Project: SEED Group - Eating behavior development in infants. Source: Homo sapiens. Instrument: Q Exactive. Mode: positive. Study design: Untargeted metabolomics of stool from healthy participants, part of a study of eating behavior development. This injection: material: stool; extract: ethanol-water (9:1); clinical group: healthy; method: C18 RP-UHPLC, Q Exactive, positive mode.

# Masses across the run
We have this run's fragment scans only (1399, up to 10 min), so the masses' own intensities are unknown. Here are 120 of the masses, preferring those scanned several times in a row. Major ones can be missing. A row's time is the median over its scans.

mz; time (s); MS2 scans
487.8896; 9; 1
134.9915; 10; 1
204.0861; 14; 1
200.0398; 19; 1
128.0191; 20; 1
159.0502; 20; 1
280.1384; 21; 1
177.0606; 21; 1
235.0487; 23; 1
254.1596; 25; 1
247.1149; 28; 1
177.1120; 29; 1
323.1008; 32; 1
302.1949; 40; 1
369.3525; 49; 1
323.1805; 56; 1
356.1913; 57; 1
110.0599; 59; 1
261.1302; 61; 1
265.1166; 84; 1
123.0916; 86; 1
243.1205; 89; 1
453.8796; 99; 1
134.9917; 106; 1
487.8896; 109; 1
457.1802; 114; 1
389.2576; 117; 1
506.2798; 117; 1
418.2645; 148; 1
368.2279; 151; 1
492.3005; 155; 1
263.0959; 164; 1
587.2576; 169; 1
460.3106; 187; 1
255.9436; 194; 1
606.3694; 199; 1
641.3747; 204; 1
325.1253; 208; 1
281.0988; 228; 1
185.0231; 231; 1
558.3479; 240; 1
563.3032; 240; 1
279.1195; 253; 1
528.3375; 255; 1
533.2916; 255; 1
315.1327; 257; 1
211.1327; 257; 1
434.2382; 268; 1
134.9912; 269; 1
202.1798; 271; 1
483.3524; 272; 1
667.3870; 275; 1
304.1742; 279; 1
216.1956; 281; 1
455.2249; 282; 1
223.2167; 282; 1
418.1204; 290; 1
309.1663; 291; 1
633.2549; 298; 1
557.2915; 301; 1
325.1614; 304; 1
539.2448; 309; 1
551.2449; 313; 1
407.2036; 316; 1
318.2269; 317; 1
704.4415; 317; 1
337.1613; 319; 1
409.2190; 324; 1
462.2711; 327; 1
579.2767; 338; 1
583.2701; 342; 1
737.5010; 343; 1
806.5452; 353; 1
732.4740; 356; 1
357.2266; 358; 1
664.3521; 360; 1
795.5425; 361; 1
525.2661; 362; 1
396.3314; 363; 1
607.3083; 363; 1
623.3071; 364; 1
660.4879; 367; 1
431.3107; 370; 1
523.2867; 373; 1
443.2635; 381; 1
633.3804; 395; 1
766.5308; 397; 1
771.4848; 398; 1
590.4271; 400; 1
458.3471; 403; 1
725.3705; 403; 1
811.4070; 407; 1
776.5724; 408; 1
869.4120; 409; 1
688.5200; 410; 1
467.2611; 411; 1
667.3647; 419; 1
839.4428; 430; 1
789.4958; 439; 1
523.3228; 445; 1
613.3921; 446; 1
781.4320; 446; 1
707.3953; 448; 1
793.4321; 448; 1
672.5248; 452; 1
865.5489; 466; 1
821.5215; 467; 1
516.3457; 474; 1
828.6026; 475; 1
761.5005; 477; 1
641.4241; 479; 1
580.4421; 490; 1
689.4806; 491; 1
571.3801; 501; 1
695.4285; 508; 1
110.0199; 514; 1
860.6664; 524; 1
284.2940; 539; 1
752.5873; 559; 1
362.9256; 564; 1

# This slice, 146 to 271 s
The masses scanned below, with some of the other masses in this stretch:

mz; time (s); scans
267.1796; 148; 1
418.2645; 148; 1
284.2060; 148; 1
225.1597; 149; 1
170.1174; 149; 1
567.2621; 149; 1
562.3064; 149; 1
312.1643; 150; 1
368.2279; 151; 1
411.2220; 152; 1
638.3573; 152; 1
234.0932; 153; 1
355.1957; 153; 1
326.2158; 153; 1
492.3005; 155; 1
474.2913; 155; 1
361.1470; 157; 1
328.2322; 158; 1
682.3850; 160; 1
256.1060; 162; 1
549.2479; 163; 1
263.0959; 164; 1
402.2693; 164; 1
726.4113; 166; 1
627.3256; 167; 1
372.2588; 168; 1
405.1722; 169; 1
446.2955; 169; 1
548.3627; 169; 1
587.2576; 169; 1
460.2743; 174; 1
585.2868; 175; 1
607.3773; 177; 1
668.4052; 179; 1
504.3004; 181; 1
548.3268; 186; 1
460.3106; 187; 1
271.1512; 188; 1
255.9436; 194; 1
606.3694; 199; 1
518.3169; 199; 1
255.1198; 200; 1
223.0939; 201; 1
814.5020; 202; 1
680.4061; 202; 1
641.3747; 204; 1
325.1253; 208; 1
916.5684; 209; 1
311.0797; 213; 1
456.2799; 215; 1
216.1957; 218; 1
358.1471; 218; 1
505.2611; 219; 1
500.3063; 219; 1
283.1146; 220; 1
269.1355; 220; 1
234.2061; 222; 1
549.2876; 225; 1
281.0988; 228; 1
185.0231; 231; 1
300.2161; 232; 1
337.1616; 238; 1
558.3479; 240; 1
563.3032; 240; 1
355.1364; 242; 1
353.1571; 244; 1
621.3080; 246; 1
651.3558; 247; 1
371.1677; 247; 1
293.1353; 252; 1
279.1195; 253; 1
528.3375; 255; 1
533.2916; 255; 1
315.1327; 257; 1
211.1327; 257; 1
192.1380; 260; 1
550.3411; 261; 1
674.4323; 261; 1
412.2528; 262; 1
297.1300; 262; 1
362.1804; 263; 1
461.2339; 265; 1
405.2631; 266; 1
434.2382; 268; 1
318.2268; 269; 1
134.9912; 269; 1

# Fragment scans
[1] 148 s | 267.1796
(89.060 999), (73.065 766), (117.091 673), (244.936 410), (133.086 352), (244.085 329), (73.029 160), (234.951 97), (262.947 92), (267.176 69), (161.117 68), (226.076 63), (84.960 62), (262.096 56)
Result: Tentatively 3,6,9,12,15-Pentaoxaheptadecan-1-ol, CCOCCOCCOCCOCCOCCO (C12H26O6, [M+H]+). (p = 0.63). Class: Organooxygen compounds.
Ranked candidates for C12H26O6 [M+H]+: 3,6,9,12,15-Pentaoxaheptadecan-1-ol, CCOCCOCCOCCOCCOCCO: 0.63; not listed: 0.37

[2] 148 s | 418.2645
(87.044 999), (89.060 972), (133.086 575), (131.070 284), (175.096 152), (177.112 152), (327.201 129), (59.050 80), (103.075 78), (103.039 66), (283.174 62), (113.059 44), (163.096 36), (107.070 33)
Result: Neutral losses: C3H9NO2 to 327.201. Likely formula C17H36O10 ([M+NH4]+, ion C17H40NO10+). (p = 0.81)

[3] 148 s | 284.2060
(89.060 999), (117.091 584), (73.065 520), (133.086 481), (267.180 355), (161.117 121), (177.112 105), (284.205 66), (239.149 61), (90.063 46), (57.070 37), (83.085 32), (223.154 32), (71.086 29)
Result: Comes out with scan 1, and the two masses fit one molecule, C12H26O6, as [M+H]+ there and [M+NH4]+ here. Neutral losses: NH3 to 267.180. Tentatively 3,6,9,12,15-Pentaoxaheptadecan-1-ol, CCOCCOCCOCCOCCOCCO (C12H26O6, [M+NH4]+). (p = 0.62). Class: Organooxygen compounds.
Ranked candidates for C12H26O6 [M+NH4]+: 3,6,9,12,15-Pentaoxaheptadecan-1-ol, CCOCCOCCOCCOCCOCCO: 0.62; not listed: 0.38

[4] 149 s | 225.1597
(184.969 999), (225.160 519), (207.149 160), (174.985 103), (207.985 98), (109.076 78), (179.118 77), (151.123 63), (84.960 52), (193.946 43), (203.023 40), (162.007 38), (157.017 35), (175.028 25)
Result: Neutral losses: H2O to 207.149. The ion is C12H21N2O2+. This scan alone may not settle the call. Much of the strong signal is not assigned to this ion.

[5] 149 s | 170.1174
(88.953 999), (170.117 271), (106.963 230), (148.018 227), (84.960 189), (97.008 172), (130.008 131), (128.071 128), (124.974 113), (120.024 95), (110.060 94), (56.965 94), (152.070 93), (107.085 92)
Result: Neutral losses: C3H6 to 128.071. The ion is C9H16NO2+. Much of the strong signal is not assigned to this ion.

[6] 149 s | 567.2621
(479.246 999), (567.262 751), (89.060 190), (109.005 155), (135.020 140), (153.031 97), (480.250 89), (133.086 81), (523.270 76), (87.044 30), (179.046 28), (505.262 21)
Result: Small ions: 89.060 C4H9O2+.

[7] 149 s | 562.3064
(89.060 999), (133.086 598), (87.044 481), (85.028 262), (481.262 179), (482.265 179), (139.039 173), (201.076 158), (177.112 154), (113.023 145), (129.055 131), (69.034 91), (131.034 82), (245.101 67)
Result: Small ions: 139.039 C7H7O3+, 113.023 C5H5O3+, 89.060 C4H9O2+, 87.044 C4H7O2+, 85.028 C4H5O2+.

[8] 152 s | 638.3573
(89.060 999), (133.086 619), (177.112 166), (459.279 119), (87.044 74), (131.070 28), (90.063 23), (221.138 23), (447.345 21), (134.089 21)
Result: Likely formula C26H52O16 ([M+NH4]+, ion C26H56NO16+). (p = 0.97). Class: Organooxygen compounds.
Ranked candidates for C26H52O16 [M+NH4]+: OCCOCCOCCOCCOCCOCCOCCOCCOCCOCCOC1OC(CO)C(O)C(O)C1O (in silico): 0.18; OCCOCCOCCOCCOCCOCCOCCOCCOCCOCCOCC1OC(O)C(O)C(O)C1O: 0.04; not listed: 0.78

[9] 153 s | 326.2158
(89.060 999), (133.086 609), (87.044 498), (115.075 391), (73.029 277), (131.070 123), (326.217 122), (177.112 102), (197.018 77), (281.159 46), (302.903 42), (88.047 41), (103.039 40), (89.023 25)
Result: Likely formula C14H28O7 ([M+NH4]+, ion C14H32NO7+). (p = 0.90).
Ranked candidates: 21-Crown-7, C1COCCOCCOCCOCCOCCOCCO1 as [M+NH4]+: 0.45; C=COCCOCCOCCOCCOCCOCCO as [M+NH4]+: 0.12; 2-methyl-1,3,6,9,12,15,18-heptaoxacycloicosane, CC1OCCOCCOCCOCCOCCOCCO1 as [M+NH4]+: 0.07; NCCOCCOCCOCCOCCOCCOCCO as [M+H]+: 0.03; not listed: 0.33

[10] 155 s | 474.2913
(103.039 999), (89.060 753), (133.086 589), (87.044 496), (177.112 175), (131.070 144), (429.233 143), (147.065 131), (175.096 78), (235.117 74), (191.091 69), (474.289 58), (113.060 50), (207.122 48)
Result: Likely formula C20H40O11 ([M+NH4]+, ion C20H44NO11+). (p = 0.98).
Ranked candidates for C20H40O11 [M+NH4]+: CCOC(=O)COCCOCCOCCOCCOCCOCCOCCOCCO (in silico): 0.19; not listed: 0.81

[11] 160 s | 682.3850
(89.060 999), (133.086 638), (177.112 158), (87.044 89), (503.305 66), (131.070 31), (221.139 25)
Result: Likely formula C28H56O17 ([M+NH4]+, ion C28H60NO17+). (p = 0.94). Class: Organooxygen compounds.
Ranked candidates for C28H56O17 [M+NH4]+: OCCOCCOCCOCCOCCOCCOCCOCCOCCOCCOCCOC1OC(CO)C(O)C(O)C1O (in silico): 0.16; not listed: 0.84

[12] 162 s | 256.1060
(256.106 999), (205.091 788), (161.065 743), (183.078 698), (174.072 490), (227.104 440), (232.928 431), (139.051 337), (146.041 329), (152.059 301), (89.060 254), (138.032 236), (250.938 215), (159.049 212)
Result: Small ions: 89.060 C4H9O2+.

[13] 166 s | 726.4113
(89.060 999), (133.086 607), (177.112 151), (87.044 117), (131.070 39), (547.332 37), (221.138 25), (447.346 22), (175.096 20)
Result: Likely formula C30H60O18 ([M+NH4]+, ion C30H64NO18+). (p = 0.91). Class: Organooxygen compounds.
Ranked candidates for C30H60O18 [M+NH4]+: OCCOCCOCCOCCOCCOCCOCCOCCOCCOCCOCCOCCOC1OC(CO)C(O)C(O)C1O (in silico): 0.18; not listed: 0.82

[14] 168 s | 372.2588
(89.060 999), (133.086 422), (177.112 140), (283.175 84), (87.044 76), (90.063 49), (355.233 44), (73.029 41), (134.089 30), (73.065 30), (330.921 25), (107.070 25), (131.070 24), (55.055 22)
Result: Likely formula C16H34O8 ([M+NH4]+, ion C16H38NO8+). (p = 0.97) Class: Organooxygen compounds.

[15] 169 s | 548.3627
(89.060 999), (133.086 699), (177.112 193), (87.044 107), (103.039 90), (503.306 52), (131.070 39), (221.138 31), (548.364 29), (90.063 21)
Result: Likely formula C24H50O12 ([M+NH4]+, ion C24H54NO12+). (p = 0.94). Class: Organooxygen compounds.
Ranked candidates for C24H50O12 [M+NH4]+: CCOCCOCCOCCOCCOCCOCCOCCOCCOCCOCCOCCO (in silico): 0.13; not listed: 0.87

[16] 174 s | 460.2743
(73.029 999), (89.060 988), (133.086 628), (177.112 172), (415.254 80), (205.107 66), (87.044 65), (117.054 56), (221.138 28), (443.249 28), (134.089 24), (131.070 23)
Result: Likely formula C19H38O11 ([M+NH4]+, ion C19H42NO11+). (p = 0.96). Class: Carboxylic acids and derivatives.
Ranked candidates for C19H38O11 [M+NH4]+: O=COCCOCCOCCOCCOCCOCCOCCOCCOCCO (in silico): 0.21; not listed: 0.79

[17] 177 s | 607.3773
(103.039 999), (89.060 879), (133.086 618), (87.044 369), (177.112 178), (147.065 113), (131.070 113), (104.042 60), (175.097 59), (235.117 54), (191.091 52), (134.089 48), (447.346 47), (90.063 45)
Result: Small ions: 147.065 C6H11O4+, 131.070 C6H11O3+, 103.039 C4H7O3+, 89.060 C4H9O2+, 87.044 C4H7O2+.

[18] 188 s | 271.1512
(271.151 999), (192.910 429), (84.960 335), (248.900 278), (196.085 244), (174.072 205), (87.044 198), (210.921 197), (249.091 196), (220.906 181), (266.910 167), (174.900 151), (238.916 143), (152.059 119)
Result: Small ions: 87.044 C4H7O2+.

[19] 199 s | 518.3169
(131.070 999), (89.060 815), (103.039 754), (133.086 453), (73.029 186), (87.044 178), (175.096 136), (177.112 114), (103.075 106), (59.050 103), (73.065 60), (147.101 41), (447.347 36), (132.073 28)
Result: Likely formula C22H44O12 ([M+NH4]+, ion C22H48NO12+). (p = 0.89).
Ranked candidates for C22H44O12 [M+NH4]+: CCOC(=O)COCCOCCOCCOCCOCCOCCOCCOCCOCCO (in silico): 0.20; COC(=O)CCOCCOCCOCCOCCOCCOCCOCCOCCOCCO: 0.03; not listed: 0.77

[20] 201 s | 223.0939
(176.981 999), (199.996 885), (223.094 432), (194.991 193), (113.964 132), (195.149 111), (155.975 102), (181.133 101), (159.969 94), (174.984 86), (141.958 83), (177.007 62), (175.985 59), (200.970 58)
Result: Ion formula probably C10H16NaO4+. Much of the strong signal is not assigned to this ion.

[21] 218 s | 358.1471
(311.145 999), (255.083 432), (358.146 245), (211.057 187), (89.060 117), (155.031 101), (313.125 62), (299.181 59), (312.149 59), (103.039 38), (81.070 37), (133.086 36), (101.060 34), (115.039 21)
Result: Small ions: 89.060 C4H9O2+. Ranked ion formulas (unconfirmed): C20H24NO3S+, score 0.35; C14H25NNaO8+, score 0.20.

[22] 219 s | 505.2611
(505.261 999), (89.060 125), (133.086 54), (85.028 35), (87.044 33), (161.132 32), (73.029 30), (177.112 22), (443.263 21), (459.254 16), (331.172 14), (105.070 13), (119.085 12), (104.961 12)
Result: Likely formula C22H42O11 ([M+Na]+, ion C22H42NaO11+). Another ion of the same compound would help confirm this. (p = 0.90)

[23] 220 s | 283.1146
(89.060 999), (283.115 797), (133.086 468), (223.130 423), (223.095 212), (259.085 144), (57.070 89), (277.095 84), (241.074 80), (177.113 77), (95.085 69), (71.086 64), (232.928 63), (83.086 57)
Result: Neutral losses: C2H4O2 to 223.095. Likely formula C12H20O6 ([M+Na]+, ion C12H20NaO6+). (p = 0.86)

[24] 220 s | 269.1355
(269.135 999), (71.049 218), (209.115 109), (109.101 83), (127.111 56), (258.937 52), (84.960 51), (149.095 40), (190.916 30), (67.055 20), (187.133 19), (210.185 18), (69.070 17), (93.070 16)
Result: Neutral losses: C2H4O2 to 209.115. Ion formula probably C12H22NaO5+. Another ion of the same compound would help confirm this. (p = 0.59)

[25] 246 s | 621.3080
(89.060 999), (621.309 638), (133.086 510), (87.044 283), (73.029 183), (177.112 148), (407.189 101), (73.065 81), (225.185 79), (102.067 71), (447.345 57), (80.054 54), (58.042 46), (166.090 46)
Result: Likely formula C27H50O14 ([M+Na]+, ion C27H50NaO14+). Another ion of the same compound would help confirm this. (p = 0.77)

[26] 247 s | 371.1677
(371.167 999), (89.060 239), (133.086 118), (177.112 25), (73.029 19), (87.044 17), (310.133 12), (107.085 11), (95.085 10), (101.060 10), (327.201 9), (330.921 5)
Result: Ion formula probably C16H28NaO8+. Another ion of the same compound would help confirm this. (p = 0.81)

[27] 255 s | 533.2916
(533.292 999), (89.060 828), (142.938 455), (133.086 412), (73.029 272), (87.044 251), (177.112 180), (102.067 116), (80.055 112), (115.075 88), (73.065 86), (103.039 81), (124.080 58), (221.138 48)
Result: Ion formula probably C24H46NaO11+. Another ion of the same compound would help confirm this. (p = 0.73)

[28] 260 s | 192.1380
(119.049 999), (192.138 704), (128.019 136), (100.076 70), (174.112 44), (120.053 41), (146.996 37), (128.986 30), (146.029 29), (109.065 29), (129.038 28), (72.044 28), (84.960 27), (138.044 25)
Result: The ion is C12H18NO+. This scan alone may not settle the call. (p = 0.97)

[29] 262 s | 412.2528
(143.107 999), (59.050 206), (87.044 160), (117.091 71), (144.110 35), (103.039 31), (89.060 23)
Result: Likely formula C18H34O9 ([M+NH4]+, ion C18H38NO9+). (p = 0.77)

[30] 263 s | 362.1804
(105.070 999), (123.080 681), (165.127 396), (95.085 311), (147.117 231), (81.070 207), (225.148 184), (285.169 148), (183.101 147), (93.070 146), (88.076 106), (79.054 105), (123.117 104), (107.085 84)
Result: Likely formula C16H24O8 ([M+NH4]+, ion C16H28NO8+). Another ion of the same compound would help confirm this. (p = 0.76)

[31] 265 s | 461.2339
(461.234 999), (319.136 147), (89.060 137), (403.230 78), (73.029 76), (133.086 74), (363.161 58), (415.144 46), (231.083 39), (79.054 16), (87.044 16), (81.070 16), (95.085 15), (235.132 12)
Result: Ion formula probably C20H38NaO10+. (p = 0.51).
Ranked candidates for C20H38O10 [M+Na]+: CCCCCC(=O)OCCOCCOCCOCCOCCOCCOCC(=O)O: 0.24; not listed: 0.76

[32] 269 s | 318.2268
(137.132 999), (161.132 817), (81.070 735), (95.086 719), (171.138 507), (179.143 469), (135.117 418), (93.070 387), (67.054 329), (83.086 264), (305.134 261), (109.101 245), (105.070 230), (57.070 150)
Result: Likely formula C16H28O5 ([M+NH4]+, ion C16H32NO5+). This scan alone may not settle the call. (p = 0.91)

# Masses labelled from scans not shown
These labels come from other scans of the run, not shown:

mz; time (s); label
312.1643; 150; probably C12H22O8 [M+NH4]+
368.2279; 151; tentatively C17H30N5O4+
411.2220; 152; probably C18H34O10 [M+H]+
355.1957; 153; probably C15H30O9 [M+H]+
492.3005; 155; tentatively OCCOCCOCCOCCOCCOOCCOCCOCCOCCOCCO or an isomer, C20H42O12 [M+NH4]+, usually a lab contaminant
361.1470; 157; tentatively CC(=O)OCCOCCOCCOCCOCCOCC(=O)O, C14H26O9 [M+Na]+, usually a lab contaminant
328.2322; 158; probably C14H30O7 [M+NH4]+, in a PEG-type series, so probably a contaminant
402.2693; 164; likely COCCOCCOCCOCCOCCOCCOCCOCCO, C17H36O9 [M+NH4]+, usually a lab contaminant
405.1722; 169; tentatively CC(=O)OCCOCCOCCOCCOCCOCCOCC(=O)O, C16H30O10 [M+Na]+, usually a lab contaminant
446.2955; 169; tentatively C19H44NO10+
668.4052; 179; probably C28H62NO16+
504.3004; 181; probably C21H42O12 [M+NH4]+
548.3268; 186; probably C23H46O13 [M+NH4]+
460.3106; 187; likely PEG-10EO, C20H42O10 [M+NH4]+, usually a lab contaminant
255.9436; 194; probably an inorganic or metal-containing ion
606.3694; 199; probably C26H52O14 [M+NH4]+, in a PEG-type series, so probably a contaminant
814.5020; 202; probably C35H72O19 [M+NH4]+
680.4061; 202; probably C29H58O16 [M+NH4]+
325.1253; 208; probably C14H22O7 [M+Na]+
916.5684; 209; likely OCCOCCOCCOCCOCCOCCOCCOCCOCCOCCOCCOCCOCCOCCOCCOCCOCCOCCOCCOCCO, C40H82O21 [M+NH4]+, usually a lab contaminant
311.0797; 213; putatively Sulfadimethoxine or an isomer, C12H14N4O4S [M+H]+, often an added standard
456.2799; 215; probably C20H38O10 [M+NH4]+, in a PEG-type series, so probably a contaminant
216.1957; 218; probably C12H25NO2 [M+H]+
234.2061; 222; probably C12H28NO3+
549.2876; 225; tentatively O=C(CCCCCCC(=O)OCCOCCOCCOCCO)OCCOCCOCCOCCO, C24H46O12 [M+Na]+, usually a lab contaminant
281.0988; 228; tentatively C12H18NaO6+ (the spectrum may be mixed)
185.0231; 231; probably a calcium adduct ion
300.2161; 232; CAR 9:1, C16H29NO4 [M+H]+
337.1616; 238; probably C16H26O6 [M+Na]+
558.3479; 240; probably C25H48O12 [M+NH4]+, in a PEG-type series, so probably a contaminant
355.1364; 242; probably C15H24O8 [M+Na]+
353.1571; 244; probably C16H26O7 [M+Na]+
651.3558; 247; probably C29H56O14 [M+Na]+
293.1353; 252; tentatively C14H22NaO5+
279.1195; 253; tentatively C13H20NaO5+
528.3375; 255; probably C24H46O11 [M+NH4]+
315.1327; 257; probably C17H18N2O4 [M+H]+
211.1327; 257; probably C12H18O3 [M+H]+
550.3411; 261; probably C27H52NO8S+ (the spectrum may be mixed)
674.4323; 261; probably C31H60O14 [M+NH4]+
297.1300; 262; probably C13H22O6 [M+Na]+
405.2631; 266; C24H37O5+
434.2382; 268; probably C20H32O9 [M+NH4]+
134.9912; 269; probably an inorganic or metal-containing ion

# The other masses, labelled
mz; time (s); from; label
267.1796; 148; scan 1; tentatively 3,6,9,12,15-Pentaoxaheptadecan-1-ol, C12H26O6 [M+H]+, usually a lab contaminant
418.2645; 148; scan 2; probably C17H36O10 [M+NH4]+
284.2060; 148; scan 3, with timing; probably [M+NH4]+ of the molecule that gives 267.1796 (tentatively 3,6,9,12,15-Pentaoxaheptadecan-1-ol), usually a lab contaminant
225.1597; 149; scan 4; probably C12H21N2O2+ (the spectrum may be mixed)
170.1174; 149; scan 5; probably C9H16NO2+ (the spectrum may be mixed)
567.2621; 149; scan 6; unknown
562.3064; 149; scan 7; unknown
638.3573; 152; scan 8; probably C26H52O16 [M+NH4]+, in a PEG-type series, so probably a contaminant
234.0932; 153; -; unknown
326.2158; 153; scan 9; probably C14H28O7 [M+NH4]+
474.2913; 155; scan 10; probably C20H40O11 [M+NH4]+, in a PEG-type series, so probably a contaminant
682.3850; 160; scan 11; probably C28H56O17 [M+NH4]+, in a PEG-type series, so probably a contaminant
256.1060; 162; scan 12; unknown
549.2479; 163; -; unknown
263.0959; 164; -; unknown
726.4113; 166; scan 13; probably C30H60O18 [M+NH4]+, in a PEG-type series, so probably a contaminant
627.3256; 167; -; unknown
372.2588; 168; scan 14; probably C16H34O8 [M+NH4]+, in a PEG-type series, so probably a contaminant
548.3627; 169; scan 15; probably C24H50O12 [M+NH4]+, in a PEG-type series, so probably a contaminant
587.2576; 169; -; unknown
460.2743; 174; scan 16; probably C19H38O11 [M+NH4]+
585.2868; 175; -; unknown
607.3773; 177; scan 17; unknown
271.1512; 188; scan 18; unknown
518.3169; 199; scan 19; probably C22H44O12 [M+NH4]+, in a PEG-type series, so probably a contaminant
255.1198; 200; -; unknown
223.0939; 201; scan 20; tentatively C10H16NaO4+ (the spectrum may be mixed)
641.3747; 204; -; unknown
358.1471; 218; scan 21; unknown
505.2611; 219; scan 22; probably C22H42O11 [M+Na]+
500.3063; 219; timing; probably [M+NH4]+ of the molecule that gives 505.2611 (C22H42O11)
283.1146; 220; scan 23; probably C12H20O6 [M+Na]+
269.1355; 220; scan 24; tentatively C12H22NaO5+
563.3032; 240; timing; probably [M+Na]+ of the molecule that gives 558.3479 (C25H48O12), in a PEG-type series, so probably a contaminant
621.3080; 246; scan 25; probably C27H50O14 [M+Na]+
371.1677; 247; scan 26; tentatively C16H28NaO8+, in a PEG-type series, so probably a contaminant
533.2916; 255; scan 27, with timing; probably [M+Na]+ of the molecule that gives 528.3375 (C24H46O11)
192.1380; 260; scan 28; probably C12H18NO+
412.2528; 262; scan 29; probably C18H34O9 [M+NH4]+
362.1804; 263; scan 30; probably C16H24O8 [M+NH4]+
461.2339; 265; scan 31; tentatively C20H38NaO10+
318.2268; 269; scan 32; probably C16H28O5 [M+NH4]+

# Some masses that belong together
- At 148 s, 2 masses probably come from one molecule, tentatively 3,6,9,12,15-Pentaoxaheptadecan-1-ol (C12H26O6), usually a lab contaminant: 267.1796 [M+H]+ and 284.2060 [M+NH4]+.
- At 219 s, 2 masses probably come from one molecule, C22H42O11: 505.2611 [M+Na]+ and 500.3063 [M+NH4]+.
- At 240 s, 2 masses probably come from one molecule, C25H48O12, in a PEG-type series, so probably a contaminant: 558.3479 [M+NH4]+ and 563.3032 [M+Na]+.
- At 255 s, 2 masses probably come from one molecule, C24H46O11: 528.3375 [M+NH4]+ and 533.2916 [M+Na]+.